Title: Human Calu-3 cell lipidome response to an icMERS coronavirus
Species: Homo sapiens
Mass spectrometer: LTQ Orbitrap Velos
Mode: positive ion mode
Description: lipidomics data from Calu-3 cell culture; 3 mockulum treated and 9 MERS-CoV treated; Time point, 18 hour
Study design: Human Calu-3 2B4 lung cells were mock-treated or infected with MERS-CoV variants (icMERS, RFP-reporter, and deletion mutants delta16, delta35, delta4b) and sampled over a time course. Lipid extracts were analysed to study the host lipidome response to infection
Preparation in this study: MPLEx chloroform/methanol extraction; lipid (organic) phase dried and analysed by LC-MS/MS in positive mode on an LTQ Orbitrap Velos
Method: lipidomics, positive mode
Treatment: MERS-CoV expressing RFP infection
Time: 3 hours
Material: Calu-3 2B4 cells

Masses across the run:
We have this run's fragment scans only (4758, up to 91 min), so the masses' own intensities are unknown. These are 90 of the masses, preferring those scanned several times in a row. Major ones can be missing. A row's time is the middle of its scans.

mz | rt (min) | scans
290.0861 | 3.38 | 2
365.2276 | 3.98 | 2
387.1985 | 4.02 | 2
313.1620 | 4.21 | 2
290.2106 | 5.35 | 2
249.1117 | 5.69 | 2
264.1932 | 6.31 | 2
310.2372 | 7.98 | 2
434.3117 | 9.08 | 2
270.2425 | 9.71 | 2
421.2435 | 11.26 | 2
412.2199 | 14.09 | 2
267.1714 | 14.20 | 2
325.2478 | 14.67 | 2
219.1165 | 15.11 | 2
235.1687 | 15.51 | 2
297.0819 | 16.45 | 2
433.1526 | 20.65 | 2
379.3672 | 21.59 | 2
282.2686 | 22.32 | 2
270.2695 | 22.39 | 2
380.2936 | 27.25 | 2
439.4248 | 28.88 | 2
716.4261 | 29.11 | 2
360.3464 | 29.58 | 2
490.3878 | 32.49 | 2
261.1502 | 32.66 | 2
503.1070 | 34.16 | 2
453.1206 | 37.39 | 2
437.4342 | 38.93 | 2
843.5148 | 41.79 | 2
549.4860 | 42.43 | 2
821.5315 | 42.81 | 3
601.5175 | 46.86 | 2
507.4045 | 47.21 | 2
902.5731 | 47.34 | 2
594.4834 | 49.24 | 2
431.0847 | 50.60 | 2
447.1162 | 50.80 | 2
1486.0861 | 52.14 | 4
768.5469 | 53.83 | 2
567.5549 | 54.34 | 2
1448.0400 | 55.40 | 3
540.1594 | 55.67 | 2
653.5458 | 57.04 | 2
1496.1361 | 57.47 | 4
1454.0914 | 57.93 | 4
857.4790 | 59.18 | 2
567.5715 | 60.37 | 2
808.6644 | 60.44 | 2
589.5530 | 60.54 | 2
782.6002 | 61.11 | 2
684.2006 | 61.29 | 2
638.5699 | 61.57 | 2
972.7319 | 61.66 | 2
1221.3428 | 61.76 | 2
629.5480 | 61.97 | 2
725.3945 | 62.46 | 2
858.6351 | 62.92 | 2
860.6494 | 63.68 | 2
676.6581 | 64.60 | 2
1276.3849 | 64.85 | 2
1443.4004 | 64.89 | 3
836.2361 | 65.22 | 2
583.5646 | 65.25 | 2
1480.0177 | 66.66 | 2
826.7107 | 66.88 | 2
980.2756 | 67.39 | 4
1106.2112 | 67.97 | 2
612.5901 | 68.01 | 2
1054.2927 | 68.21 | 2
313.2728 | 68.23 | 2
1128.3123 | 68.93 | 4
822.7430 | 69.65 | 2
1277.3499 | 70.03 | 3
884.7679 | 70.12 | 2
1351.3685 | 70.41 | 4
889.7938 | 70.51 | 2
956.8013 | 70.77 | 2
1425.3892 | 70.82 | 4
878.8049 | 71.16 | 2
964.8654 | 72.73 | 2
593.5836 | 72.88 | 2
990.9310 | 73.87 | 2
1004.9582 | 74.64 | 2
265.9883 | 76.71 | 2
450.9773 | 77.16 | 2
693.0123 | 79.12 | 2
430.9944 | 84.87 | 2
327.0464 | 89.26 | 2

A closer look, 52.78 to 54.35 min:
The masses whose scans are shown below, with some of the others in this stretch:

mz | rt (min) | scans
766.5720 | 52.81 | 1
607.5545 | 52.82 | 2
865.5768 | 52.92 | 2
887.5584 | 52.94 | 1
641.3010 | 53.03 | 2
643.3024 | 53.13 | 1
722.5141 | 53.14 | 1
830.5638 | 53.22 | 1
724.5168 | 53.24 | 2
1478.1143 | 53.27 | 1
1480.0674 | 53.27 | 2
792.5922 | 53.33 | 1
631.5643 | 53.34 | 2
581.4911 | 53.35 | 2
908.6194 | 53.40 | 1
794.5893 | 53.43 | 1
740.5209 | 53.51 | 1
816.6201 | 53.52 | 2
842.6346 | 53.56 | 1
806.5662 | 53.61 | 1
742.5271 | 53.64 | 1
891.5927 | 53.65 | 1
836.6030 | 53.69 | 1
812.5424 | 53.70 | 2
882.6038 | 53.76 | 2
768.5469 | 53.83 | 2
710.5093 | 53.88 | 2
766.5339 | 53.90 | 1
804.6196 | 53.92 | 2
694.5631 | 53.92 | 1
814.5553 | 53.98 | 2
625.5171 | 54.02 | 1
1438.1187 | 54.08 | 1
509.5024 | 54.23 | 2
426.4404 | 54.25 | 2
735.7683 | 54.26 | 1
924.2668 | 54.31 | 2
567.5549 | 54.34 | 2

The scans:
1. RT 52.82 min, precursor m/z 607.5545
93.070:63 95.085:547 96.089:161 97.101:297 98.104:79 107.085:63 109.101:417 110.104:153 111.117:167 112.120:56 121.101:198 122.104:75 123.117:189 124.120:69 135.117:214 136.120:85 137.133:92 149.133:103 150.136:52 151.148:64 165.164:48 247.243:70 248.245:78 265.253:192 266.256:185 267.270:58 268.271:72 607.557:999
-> By mass alone: 165.164 C12H21+, 151.148 C11H19+, 149.133 C11H17+, 137.133 C10H17+, 135.117 C10H15+, 123.117 C9H15+, 121.101 C9H13+, 111.117 C8H15+, 109.101 C8H13+, 107.085 C8H11+, 97.101 C7H13+, 95.085 C7H11+, 93.070 C7H9+. Formula candidates: C41H71N2O+, score 0.43.

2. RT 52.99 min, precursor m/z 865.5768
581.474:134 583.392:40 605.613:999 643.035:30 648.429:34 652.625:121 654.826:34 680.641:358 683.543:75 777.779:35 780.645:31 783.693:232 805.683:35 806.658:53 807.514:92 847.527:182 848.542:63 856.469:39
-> Ion formula probably C45H86O13P+. This ion alone may not settle the call.

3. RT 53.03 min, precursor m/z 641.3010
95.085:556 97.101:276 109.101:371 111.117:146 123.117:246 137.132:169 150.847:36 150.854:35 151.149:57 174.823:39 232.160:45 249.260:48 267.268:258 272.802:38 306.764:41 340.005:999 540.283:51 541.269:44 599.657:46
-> By mass alone: 137.132 C10H17+, 123.117 C9H15+, 111.117 C8H15+, 109.101 C8H13+, 97.101 C7H13+, 95.085 C7H11+.

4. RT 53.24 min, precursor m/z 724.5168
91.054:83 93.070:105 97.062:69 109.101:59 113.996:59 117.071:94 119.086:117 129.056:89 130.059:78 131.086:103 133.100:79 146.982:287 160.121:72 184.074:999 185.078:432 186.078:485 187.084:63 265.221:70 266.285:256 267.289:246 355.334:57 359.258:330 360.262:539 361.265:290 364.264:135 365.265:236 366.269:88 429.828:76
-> The ion is C41H73NO7P+. (p = 0.93) Class: Glycerophospholipids. What was isolated is the M+2 isotope of that ion.

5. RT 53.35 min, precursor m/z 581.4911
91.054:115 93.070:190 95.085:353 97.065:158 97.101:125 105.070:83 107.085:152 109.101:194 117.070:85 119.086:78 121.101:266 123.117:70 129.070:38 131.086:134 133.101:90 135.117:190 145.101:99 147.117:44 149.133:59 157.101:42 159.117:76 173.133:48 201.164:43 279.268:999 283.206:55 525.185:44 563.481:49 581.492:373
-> Ion formula probably C39H65O3+.
Peak formulas, by exact mass: m/z 581.492 C39H65O3+ (precursor); m/z 563.481 C39H63O2+ loss of H2O; m/z 283.206 C20H27O+; m/z 279.268 C19H35O+; m/z 201.164 C15H21+; m/z 173.133 C13H17+; m/z 159.117 C12H15+; m/z 157.101 C12H13+; m/z 149.133 C11H17+; m/z 147.117 C11H15+; m/z 145.101 C11H13+; m/z 135.117 C10H15+; m/z 133.101 C10H13+; m/z 131.086 C10H11+; m/z 123.117 C9H15+; m/z 121.101 C9H13+; m/z 119.086 C9H11+; m/z 117.070 C9H9+; m/z 109.101 C8H13+; m/z 107.085 C8H11+; m/z 105.070 C8H9+; m/z 97.101 C7H13+; m/z 97.065 C6H9O+; m/z 95.085 C7H11+; m/z 93.070 C7H9+; m/z 91.054 C7H7+

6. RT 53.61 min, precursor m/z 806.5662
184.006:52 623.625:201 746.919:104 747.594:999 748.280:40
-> Ion formula probably C46H81NO8P+.

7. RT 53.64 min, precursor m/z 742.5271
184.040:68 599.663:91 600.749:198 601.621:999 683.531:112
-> The ion is C41H75NO8P+. What was isolated is the M+2 isotope of that ion.

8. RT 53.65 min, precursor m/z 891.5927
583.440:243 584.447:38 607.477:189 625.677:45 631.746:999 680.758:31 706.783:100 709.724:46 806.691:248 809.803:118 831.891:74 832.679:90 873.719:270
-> Ion formula probably C47H88O13P+. This ion alone may not settle the call. Some main peaks are unassigned, so the spectrum may be mixed.

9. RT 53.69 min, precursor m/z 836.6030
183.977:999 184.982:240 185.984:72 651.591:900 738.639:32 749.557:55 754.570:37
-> Ion formula probably C48H85NO8P+. What was isolated is the M+2 isotope of that ion. (p = 0.55)

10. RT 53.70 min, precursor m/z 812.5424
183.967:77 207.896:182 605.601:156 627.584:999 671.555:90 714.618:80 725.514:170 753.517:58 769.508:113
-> The ion is C44H79NO10P+. A better scan would help confirm this.

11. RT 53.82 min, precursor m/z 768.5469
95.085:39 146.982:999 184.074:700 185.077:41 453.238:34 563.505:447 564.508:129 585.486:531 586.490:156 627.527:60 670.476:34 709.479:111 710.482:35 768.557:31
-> Ion formula probably C41H80NNaO8P+. (p = 0.74). Class: Glycerophospholipids.
Peak formulas, by exact mass: m/z 768.557 C41H80NNaO8P+ (precursor); m/z 709.479 C38H71NaO8P+ loss of C3H9N; m/z 563.505 C36H67O4+; m/z 146.982 C2H5NaO4P+

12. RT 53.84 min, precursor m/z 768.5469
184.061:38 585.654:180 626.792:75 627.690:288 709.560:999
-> Ion formula probably C41H80NNaO8P+. A better scan would help confirm this.

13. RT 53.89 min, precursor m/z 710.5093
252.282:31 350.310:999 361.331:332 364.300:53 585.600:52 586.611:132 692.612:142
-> The ion is C40H73NO7P+. (p = 0.98). Class: Glycerophospholipids. A better scan would help confirm this.
Peak formulas, by exact mass: m/z 364.300 C26H38N+; m/z 361.331 C21H45O4+

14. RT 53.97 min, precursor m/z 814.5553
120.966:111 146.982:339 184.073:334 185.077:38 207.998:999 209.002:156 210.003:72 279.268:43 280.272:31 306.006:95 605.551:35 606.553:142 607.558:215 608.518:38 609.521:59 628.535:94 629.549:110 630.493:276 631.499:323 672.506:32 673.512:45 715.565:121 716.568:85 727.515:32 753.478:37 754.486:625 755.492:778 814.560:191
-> Ion formula probably C44H81NO10P+. A better scan would help confirm this.

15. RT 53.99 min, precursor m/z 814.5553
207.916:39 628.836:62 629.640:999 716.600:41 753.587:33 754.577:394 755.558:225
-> Ion formula probably C44H81NO10P+. A better scan would help confirm this. Some main peaks are unassigned, so the spectrum may be mixed.

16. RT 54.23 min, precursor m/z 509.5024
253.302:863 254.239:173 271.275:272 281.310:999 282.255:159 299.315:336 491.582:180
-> The ion is C32H65N2O2+. A better scan would help confirm this. Some main peaks are unassigned, so the spectrum may be mixed.

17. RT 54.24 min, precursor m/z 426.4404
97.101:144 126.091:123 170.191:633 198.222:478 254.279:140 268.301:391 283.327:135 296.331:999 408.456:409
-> Ion formula probably C26H56N3O+. (p = 0.62).
Peak formulas, by exact mass: m/z 296.331 C20H42N+; m/z 268.301 C18H38N+; m/z 198.222 C13H28N+; m/z 170.191 C11H24N+; m/z 126.091 C7H12NO+; m/z 97.101 C7H13+

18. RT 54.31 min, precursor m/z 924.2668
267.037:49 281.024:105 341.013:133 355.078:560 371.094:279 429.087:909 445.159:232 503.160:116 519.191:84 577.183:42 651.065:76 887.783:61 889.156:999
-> Likely siloxane background ion. A better scan would help confirm this. (p = 0.93)

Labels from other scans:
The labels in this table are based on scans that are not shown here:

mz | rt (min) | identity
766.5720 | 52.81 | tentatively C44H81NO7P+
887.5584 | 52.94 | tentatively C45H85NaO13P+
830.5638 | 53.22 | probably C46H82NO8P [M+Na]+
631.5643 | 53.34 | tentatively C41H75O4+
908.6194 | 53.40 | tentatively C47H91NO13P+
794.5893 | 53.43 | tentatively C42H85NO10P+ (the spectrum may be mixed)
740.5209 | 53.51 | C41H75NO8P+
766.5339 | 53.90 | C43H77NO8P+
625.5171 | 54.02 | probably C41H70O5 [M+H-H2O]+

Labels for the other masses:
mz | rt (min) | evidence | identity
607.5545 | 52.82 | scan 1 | unlabelled
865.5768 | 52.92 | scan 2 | tentatively C45H86O13P+
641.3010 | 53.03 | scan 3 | unlabelled
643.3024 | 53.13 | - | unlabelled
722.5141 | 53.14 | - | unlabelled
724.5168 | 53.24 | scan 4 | perhaps an isotope peak of C41H73NO7P+
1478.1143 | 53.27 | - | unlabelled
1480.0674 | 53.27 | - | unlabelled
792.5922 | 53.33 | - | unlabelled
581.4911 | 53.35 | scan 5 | tentatively C39H65O3+
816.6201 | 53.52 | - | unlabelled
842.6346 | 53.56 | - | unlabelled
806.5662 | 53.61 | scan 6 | tentatively C46H81NO8P+
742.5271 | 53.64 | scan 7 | perhaps an isotope peak of C41H75NO8P+
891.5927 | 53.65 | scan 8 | tentatively C47H88O13P+ (the spectrum may be mixed)
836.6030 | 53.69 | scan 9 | perhaps an isotope peak of C48H85NO8P+
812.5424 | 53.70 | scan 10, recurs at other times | probably C44H79NO10P+ (perhaps background, or a peak's tail)
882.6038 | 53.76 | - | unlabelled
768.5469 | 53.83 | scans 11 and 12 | tentatively C41H80NNaO8P+
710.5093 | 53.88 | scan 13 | probably C40H73NO7P+
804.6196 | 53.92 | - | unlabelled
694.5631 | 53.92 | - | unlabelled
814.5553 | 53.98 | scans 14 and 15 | tentatively C44H81NO10P+
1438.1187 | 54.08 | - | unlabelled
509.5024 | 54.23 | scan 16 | probably C32H65N2O2+ (the spectrum may be mixed)
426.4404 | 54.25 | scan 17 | tentatively C26H56N3O+
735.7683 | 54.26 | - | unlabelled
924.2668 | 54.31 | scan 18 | probably a siloxane background ion
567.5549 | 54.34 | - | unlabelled